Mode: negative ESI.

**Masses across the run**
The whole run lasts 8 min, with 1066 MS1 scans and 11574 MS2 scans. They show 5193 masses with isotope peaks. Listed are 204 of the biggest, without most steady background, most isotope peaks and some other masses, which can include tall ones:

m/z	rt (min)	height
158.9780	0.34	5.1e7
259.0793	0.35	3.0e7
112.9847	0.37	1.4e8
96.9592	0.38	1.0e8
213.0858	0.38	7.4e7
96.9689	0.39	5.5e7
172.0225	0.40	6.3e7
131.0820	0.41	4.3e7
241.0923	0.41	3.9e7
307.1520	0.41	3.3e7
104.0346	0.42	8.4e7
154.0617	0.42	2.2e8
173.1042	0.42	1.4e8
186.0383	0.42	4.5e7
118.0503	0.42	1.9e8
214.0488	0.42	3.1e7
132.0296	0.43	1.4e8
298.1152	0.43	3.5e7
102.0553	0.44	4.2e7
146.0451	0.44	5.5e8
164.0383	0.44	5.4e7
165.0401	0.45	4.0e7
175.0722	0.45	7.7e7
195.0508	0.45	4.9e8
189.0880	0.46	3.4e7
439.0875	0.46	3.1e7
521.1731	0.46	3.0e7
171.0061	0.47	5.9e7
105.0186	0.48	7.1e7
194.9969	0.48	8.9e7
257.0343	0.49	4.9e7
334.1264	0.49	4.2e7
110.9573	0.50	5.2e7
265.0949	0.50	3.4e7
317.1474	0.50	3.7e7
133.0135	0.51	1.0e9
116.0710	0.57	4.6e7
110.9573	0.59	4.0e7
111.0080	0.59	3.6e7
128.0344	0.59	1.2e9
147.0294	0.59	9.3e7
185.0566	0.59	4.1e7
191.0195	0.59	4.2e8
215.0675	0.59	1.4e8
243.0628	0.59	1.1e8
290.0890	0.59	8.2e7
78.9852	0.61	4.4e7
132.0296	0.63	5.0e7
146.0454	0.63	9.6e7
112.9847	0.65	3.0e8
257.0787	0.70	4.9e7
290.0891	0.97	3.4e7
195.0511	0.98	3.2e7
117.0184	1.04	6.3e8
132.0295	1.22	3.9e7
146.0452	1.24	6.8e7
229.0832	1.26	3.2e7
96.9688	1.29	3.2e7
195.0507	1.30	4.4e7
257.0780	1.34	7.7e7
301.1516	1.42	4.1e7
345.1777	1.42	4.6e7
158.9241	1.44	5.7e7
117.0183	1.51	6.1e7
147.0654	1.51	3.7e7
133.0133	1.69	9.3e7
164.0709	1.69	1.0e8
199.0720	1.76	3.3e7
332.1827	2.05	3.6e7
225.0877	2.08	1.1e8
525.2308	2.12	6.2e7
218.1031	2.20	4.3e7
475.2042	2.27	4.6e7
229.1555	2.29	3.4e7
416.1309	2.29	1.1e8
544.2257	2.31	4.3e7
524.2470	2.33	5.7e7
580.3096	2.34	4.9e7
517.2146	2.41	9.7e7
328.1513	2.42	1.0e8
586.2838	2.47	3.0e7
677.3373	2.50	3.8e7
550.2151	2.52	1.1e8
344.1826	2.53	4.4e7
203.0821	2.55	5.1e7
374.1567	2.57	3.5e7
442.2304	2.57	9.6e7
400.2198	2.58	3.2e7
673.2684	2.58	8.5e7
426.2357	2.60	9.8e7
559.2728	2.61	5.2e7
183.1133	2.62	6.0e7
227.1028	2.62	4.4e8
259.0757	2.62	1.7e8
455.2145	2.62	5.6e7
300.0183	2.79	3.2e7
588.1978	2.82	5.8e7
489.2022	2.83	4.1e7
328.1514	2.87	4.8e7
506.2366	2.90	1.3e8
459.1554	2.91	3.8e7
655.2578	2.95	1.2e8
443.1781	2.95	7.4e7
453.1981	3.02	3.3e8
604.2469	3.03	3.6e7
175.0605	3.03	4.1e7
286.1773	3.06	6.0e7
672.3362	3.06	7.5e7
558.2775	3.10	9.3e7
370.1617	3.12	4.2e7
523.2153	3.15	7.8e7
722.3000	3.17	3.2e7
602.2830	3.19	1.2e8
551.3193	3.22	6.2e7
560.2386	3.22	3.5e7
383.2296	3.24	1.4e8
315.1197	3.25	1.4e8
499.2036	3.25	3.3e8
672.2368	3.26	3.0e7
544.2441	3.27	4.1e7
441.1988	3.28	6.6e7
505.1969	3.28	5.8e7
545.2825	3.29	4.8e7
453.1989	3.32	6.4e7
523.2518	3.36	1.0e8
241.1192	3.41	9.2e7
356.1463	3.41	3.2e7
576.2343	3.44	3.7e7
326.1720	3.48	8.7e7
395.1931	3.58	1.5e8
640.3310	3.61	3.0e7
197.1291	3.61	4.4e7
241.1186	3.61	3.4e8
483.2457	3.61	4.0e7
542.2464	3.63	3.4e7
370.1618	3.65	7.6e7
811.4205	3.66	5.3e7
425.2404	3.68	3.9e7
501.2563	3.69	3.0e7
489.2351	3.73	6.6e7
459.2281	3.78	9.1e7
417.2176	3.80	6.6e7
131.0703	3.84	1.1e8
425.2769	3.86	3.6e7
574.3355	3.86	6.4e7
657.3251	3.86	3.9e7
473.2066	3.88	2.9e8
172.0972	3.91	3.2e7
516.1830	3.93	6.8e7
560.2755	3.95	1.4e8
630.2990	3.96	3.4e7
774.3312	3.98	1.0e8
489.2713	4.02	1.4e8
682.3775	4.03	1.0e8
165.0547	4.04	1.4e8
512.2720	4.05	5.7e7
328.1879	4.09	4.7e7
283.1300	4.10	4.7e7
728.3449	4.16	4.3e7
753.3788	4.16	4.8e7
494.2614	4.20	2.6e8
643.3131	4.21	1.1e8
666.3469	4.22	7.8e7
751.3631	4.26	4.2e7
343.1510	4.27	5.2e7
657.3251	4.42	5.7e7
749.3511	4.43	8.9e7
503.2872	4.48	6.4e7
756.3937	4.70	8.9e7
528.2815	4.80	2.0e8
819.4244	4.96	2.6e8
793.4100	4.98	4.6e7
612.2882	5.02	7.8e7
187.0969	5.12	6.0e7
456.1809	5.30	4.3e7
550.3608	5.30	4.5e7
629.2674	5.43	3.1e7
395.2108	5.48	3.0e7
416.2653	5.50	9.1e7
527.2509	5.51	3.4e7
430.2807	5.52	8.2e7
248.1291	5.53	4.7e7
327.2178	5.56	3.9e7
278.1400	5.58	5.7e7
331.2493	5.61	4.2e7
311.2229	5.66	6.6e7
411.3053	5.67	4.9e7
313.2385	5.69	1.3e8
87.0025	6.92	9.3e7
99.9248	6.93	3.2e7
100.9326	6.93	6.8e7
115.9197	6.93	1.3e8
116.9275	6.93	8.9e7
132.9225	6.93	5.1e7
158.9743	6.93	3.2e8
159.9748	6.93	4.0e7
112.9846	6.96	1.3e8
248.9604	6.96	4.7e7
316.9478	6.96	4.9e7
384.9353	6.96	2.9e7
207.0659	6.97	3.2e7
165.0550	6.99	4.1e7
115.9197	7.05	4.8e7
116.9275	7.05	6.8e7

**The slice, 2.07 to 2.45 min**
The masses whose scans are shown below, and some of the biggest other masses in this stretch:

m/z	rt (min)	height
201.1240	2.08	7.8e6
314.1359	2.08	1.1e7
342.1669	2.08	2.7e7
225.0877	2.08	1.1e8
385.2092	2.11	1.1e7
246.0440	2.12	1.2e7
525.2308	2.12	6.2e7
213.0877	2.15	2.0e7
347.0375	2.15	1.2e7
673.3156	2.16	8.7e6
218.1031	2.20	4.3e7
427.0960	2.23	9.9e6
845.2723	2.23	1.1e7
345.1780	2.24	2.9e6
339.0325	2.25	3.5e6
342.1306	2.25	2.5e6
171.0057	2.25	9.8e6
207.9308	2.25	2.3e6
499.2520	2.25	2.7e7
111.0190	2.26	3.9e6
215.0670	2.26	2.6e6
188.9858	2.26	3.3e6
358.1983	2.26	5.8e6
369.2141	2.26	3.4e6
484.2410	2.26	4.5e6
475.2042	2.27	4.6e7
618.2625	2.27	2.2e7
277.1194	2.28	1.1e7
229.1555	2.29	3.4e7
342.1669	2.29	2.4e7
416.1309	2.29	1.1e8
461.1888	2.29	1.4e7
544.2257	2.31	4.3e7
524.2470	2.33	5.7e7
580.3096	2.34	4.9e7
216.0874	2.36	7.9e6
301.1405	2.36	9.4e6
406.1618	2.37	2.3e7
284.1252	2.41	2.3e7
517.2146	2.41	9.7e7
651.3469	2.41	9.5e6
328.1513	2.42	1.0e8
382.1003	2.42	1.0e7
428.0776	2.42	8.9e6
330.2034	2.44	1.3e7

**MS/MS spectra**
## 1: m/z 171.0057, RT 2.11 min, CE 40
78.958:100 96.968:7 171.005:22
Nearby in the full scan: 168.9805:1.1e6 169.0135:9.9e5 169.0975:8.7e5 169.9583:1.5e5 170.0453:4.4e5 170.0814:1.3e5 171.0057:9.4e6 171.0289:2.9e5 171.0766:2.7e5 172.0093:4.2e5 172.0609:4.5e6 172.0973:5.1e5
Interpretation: Likely formula C3H9O6P ([M-H]-, ion C3H8O6P-). Estimated probability 0.96.
Peaks:
- 78.958 = O3P- (C3H8O3 lost)
- 96.968 = H2O4P- (C3H6O2 lost)
- 171.005 = C3H8O6P- precursor
Possible structures for C3H9O6P [M-H]- (probability):
- 27% Glycerol 3-phosphate, O=P(O)(O)OCC(O)CO
- 23% Glycerol 2-phosphate, O=P(O)(O)OC(CO)CO
- 50% other

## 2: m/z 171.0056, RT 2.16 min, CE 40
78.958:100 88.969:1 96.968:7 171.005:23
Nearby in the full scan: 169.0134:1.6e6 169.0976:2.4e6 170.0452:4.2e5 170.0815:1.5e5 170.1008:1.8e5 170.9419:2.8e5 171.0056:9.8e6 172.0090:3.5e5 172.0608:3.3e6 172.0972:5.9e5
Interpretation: Likely formula C3H9O6P ([M-H]-, ion C3H8O6P-). Estimated probability 0.97.
Peaks:
- 78.958 = O3P- (C3H8O3 lost)
- 96.968 = H2O4P- (C3H6O2 lost)
- 171.005 = C3H8O6P- precursor
Possible structures for C3H9O6P [M-H]- (probability):
- 14% Glycerol 3-phosphate, O=P(O)(O)OCC(O)CO
- 6% Glycerol 2-phosphate, O=P(O)(O)OC(CO)CO
- 5% 1,1-dihydroxypropan-2-yl dihydrogen phosphate, CC(OP(=O)(O)O)C(O)O
- 75% other

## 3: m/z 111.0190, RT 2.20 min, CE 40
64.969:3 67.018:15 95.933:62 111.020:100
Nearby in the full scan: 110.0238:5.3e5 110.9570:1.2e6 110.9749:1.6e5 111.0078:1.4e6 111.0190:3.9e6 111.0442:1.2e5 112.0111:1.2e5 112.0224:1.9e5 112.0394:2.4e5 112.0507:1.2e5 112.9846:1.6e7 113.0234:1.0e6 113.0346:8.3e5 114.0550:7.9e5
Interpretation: Reads as inorganic or metal-containing ion. Estimated probability 0.80.

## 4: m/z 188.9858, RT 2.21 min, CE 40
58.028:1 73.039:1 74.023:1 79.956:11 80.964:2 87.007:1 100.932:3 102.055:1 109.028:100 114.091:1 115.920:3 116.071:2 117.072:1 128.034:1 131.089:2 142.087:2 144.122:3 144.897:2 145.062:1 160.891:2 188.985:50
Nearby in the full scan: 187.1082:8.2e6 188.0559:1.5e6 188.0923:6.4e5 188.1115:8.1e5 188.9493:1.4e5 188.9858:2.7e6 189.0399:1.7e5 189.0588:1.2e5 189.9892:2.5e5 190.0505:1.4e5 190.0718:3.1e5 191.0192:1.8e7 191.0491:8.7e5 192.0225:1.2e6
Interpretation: Best ion formula, uncertain: C6H5O5S-. The call may need more than this one scan. Estimated probability 0.82.
Peaks:
- 109.028 = C6H5O2- (SO3 lost)
- 188.985 = C6H5O5S- precursor
Possible structures for C6H6O5S [M-H]- (probability):
- 10% Quinol sulfate, O=S(=O)(O)Oc1ccc(O)cc1
- 7% Pyrocatechol sulfate, O=S(=O)(O)Oc1ccccc1O
- 4% Dobesilic acid, O=S(=O)(O)c1cc(O)ccc1O
- 79% other

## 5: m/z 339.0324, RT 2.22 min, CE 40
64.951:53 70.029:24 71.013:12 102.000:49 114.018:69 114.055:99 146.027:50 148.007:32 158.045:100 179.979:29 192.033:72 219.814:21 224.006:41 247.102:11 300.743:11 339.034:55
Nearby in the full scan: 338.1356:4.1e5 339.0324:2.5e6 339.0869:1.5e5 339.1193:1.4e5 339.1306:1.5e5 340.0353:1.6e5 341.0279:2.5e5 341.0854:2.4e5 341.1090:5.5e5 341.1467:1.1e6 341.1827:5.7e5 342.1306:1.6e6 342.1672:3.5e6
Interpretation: Small ions: 114.055 C5H8NO2-, 114.018 C4H4NO3-, 71.013 C3H3O2-, 70.029 C3H4NO-. Candidate ion formulas, none certain: C10H15N2O7S2-, score 0.21.

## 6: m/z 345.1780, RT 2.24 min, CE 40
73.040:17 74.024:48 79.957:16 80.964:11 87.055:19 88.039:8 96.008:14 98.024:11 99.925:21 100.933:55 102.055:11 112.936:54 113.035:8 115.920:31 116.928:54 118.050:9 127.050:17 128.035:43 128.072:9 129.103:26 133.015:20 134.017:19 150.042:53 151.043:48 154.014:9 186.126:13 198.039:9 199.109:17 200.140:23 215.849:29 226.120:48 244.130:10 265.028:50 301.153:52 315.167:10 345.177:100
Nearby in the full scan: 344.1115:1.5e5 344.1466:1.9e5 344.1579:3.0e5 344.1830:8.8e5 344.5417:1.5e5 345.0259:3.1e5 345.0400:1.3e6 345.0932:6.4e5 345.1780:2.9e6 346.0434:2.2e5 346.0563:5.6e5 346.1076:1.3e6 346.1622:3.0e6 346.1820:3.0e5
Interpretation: Neutral losses: CH2O to 315.167. Small ions: 154.014 C6H4NO4-, 128.035 C5H6NO3-, 118.050 C4H8NO3-, 102.055 C4H8NO2-, 96.008 C4H2NO2-, 88.039 C3H6NO2-, 87.055 C3H7N2O-, 74.024 C2H4NO2-, 73.040 C2H5N2O-. Often a marker: 74.024 (glycinate); isomers are possible.

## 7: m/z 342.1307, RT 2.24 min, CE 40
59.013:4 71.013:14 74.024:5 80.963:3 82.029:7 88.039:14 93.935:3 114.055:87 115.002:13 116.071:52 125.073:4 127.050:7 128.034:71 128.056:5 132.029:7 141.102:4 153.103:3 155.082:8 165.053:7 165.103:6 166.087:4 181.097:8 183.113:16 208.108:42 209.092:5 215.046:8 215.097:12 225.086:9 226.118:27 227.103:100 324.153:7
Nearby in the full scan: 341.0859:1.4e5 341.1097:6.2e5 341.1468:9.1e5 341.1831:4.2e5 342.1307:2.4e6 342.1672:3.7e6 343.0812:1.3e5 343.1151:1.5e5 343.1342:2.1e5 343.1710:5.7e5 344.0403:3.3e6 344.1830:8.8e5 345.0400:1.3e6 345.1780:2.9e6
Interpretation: Candidate ion formulas, none certain: C12H25NO8P-, score 0.53; C14H20N3O7-, score 0.43. Assuming C12H25NO8P-: peaks explained: 227.103 C8H20O5P-, 226.118 C8H21NO4P-, 225.086 C8H18O5P-, 215.046 C9H12O4P-, 209.092 C8H18O4P-, 208.108 C8H19NO3P-, 183.113 C7H20O3P-, 181.097 C7H18O3P-, 166.087 C9H12NO2-, 165.053 C9H9O3-, 155.082 C5H16O3P-, 132.029 C4H6NO4-, 128.034 C5H6NO3-, 116.071 C5H10NO2-, 115.002 C4H3O4-, 114.055 C5H8NO2-, 88.039 C3H6NO2-, 82.029 C4H4NO-, 74.024 C2H4NO2-, 71.013 C3H3O2-, 59.013 C2H3O2-. The spectrum may be mixed.

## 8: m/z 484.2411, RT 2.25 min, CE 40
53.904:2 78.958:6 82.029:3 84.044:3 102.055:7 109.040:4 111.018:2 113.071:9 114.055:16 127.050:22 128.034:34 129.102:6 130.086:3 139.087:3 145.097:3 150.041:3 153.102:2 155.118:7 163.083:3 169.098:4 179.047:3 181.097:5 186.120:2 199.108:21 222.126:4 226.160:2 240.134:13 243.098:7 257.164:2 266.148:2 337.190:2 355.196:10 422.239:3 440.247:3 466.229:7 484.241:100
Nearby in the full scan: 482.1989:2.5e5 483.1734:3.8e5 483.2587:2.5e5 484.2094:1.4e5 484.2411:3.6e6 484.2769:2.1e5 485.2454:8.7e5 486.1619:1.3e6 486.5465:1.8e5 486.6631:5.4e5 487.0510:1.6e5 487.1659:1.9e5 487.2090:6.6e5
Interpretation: Neutral losses: H2O to 466.229, C5H7NO3 to 355.196. Small ions: 139.087 C7H11N2O-, 128.034 C5H6NO3-, 111.018 C4H3N2O2-, 102.055 C4H8NO2-, 82.029 C4H4NO-. Candidate ion formulas, none certain: C21H34N5O8-, score 0.31.

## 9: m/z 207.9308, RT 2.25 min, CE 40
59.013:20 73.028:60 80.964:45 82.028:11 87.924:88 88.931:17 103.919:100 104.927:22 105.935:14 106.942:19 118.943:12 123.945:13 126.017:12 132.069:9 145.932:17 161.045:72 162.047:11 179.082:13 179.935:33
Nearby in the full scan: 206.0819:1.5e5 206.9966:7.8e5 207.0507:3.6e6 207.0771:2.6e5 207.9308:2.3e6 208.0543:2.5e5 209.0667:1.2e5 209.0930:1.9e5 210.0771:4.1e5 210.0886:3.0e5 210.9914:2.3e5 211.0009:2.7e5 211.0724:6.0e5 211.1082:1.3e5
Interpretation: Probably not a sample metabolite as such: iron adduct ion, FeC3H4O7-. Estimated probability 0.76.

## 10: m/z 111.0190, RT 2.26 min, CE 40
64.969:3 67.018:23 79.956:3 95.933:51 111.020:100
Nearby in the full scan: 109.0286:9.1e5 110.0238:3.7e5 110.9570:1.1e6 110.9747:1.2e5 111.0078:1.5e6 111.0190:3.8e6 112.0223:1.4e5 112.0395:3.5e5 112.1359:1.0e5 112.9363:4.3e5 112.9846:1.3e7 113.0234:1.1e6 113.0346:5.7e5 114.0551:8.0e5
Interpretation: Reads as inorganic or metal-containing ion. Estimated probability 0.80.

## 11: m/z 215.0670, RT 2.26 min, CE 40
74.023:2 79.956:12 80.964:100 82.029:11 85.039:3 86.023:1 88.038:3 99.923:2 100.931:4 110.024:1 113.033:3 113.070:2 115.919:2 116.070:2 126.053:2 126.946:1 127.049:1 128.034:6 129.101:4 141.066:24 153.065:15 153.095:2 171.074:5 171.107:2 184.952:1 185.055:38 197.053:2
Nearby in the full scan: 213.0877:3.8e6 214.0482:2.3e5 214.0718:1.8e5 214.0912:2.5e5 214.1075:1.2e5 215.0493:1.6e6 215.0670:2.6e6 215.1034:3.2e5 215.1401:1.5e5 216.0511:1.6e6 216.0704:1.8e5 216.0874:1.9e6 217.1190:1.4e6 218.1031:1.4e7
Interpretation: Best ion formula, uncertain: C8H11N2O5-.

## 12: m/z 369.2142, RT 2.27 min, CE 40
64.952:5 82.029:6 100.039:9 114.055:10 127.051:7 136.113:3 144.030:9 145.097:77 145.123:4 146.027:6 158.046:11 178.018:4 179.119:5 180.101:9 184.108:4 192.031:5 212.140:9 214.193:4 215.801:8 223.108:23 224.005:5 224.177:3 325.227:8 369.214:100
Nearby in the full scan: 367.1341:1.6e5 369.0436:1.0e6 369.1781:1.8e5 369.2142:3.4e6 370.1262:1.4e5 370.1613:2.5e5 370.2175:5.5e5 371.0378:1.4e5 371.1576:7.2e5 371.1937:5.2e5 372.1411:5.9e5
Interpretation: The ion is C17H29N4O5-. Estimated probability 1.00.
Peaks:
- 82.029 = C4H4NO-
- 100.039 = C4H6NO2-
- 114.055 = C5H8NO2-
- 127.051 = C5H7N2O2-
- 144.030 = C5H6NO4-
- 145.097 = C6H13N2O2-
- 145.123 = C8H17O2-
- 158.046 = C6H8NO4-
- 180.101 = C10H14NO2-
- 184.108 = C8H14N3O2-
- 223.108 = C11H15N2O3-
- 369.214 = C17H29N4O5- precursor

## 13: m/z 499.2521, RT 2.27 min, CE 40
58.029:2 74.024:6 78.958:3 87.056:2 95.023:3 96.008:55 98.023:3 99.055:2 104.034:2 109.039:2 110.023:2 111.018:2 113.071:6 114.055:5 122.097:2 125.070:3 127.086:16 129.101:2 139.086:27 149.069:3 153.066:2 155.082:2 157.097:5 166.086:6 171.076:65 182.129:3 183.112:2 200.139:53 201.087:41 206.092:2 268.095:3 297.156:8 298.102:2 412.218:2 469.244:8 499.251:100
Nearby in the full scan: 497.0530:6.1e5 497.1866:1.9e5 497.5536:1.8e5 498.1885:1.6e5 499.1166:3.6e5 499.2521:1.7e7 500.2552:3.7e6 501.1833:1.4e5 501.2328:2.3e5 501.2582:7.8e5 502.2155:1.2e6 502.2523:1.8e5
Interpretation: Likely formula C21H36N6O8 ([M-H]-, ion C21H35N6O8-). Estimated probability 0.98. Likely class: Polypeptides.
Peaks:
- 74.024 = C2H4NO2-
- 96.008 = C4H2NO2-
- 98.023 = C4H4NO2-
- 113.071 = C5H9N2O-
- 114.055 = C5H8NO2-
- 125.070 = C6H9N2O-
- 127.086 = C6H11N2O-
- 139.086 = C7H11N2O-
- 157.097 = C7H13N2O2-
- 166.086 = C9H12NO2-
- 171.076 = C7H11N2O3-
- 182.129 = C9H16N3O-
- 200.139 = C9H18N3O2-
- 268.095 = C16H14NO3-
- 499.251 = C21H35N6O8- precursor

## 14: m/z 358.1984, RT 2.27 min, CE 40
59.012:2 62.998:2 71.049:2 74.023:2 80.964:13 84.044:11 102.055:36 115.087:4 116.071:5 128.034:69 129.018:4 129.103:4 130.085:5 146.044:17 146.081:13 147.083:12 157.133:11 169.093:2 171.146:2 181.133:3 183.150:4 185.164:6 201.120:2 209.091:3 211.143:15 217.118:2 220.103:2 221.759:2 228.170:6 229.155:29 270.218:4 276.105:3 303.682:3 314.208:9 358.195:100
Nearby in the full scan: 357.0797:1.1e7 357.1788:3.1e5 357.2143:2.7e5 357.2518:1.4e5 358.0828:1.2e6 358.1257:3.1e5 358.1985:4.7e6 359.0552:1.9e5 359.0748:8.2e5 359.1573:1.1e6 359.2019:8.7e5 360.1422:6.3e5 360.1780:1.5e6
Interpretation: The ion is C16H28N3O6-. Estimated probability 1.00.
Peaks:
- 84.044 = C4H6NO-
- 102.055 = C4H8NO2-
- 115.087 = C5H11N2O-
- 116.071 = C5H10NO2-
- 128.034 = C5H6NO3-
- 129.018 = C5H5O4-
- 129.103 = C6H13N2O-
- 130.085 = C6H12NO2-
- 146.044 = C5H8NO4-
- 146.081 = C6H12NO3-
- 157.133 = C8H17N2O-
- 181.133 = C10H17N2O-
- 183.150 = C10H19N2O-
- 185.164 = C10H21N2O-
- 211.143 = C11H19N2O2-
- 228.170 = C11H22N3O2-
- 229.155 = C11H21N2O3-
- 270.218 = C14H28N3O2- (C2O4 lost)
- 314.208 = C15H28N3O4- (CO2 lost)
- 358.195 = C16H28N3O6- precursor

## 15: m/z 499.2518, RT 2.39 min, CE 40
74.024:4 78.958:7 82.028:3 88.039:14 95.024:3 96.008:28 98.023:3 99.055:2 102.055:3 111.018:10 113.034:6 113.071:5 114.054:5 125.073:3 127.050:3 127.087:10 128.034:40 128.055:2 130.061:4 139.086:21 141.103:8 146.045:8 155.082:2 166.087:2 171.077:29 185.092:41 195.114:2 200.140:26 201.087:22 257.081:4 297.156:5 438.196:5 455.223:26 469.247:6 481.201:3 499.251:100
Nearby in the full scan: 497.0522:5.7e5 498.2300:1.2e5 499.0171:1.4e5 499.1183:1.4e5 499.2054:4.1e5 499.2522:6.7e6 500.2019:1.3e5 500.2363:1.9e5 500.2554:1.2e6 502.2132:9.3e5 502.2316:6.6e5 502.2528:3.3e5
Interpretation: Likely formula C21H36N6O8 ([M-H]-, ion C21H35N6O8-). Estimated probability 0.93. Likely class: Polypeptides. This scan alone may not settle the call.
Peaks:
- 74.024 = C2H4NO2-
- 88.039 = C3H6NO2-
- 95.024 = C4H3N2O-
- 96.008 = C4H2NO2-
- 98.023 = C4H4NO2-
- 99.055 = C4H7N2O-
- 102.055 = C4H8NO2-
- 111.018 = C4H3N2O2-
- 113.034 = C4H5N2O2-
- 113.071 = C5H9N2O-
- 114.054 = C5H8NO2-
- 127.050 = C5H7N2O2-
- 127.087 = C6H11N2O-
- 128.034 = C5H6NO3-
- 130.061 = C4H8N3O2-
- 139.086 = C7H11N2O-
- 141.103 = C7H13N2O-
- 155.082 = C7H11N2O2-
- 166.087 = C9H12NO2-
- 171.077 = C7H11N2O3-
- 185.092 = C8H13N2O3-
- 200.140 = C9H18N3O2-
- 438.196 = C19H28N5O7- (C2H7NO lost)
- 455.223 = C19H31N6O7- (C2H4O lost)
- 499.251 = C21H35N6O8- precursor

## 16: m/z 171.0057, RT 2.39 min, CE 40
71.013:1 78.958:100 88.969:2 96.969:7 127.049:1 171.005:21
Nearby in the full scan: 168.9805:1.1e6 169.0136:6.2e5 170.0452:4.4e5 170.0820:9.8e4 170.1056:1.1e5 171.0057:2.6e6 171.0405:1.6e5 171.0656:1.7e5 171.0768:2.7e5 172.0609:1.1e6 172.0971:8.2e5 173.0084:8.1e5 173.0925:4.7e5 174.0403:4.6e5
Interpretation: Likely formula C3H9O6P ([M-H]-, ion C3H8O6P-). Estimated probability 0.97.
Peaks:
- 78.958 = O3P- (C3H8O3 lost)
- 96.969 = H2O4P- (C3H6O2 lost)
- 171.005 = C3H8O6P- precursor
Possible structures for C3H9O6P [M-H]- (probability):
- 14% Glycerol 3-phosphate, O=P(O)(O)OCC(O)CO
- 6% Glycerol 2-phosphate, O=P(O)(O)OC(CO)CO
- 5% 1,1-dihydroxypropan-2-yl dihydrogen phosphate, CC(OP(=O)(O)O)C(O)O
- 75% other

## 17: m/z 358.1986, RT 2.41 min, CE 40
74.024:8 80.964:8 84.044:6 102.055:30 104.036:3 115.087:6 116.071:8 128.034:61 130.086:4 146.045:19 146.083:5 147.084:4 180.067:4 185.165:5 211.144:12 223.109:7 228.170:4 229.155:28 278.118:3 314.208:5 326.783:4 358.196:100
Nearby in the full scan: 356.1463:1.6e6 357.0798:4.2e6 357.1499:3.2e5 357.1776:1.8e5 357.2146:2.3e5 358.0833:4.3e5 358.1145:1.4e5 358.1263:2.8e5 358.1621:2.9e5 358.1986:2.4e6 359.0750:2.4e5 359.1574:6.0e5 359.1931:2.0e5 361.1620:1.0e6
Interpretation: The ion is C16H28N3O6-. Estimated probability 1.00.
Peaks:
- 74.024 = C2H4NO2-
- 84.044 = C4H6NO-
- 102.055 = C4H8NO2-
- 115.087 = C5H11N2O-
- 116.071 = C5H10NO2-
- 128.034 = C5H6NO3-
- 130.086 = C6H12NO2-
- 146.045 = C5H8NO4-
- 185.165 = C10H21N2O-
- 211.144 = C11H19N2O2-
- 228.170 = C11H22N3O2-
- 229.155 = C11H21N2O3-
- 314.208 = C15H28N3O4- (CO2 lost)
- 358.196 = C16H28N3O6- precursor

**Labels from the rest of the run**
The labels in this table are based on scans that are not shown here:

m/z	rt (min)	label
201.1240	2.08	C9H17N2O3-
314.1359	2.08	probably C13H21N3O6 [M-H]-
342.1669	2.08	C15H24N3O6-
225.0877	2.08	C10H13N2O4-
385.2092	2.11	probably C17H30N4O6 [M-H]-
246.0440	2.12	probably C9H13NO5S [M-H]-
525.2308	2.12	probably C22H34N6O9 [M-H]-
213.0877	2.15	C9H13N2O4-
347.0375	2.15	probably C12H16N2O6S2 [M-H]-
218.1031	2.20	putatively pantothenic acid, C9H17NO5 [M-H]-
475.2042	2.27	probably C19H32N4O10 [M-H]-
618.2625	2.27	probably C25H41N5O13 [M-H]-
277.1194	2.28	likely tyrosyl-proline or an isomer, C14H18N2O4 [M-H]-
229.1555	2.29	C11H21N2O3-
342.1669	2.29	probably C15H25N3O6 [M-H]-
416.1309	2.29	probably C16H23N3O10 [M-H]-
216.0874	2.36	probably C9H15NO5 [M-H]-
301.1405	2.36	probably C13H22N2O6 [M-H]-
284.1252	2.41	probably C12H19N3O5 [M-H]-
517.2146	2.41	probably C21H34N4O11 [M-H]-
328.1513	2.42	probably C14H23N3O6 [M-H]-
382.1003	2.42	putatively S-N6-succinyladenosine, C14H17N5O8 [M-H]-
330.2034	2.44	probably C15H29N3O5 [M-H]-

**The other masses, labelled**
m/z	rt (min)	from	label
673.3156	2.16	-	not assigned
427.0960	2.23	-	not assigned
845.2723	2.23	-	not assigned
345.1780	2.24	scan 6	not assigned
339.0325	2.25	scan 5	not assigned
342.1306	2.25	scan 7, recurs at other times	not assigned (perhaps background, or a peak's tail)
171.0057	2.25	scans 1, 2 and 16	probably C3H9O6P [M-H]-
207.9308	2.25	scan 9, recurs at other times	probably an iron adduct ion (perhaps background, or a peak's tail)
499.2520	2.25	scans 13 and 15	probably C21H36N6O8 [M-H]-
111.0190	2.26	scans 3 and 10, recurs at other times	probably an inorganic or metal-containing ion (perhaps background, or a peak's tail)
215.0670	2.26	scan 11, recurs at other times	tentatively C8H11N2O5- (perhaps background, or a peak's tail)
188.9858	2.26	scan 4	tentatively C6H5O5S-
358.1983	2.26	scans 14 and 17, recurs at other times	C16H28N3O6- (perhaps background, or a peak's tail)
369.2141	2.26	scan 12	C17H29N4O5-
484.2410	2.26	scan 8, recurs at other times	not assigned (perhaps background, or a peak's tail)
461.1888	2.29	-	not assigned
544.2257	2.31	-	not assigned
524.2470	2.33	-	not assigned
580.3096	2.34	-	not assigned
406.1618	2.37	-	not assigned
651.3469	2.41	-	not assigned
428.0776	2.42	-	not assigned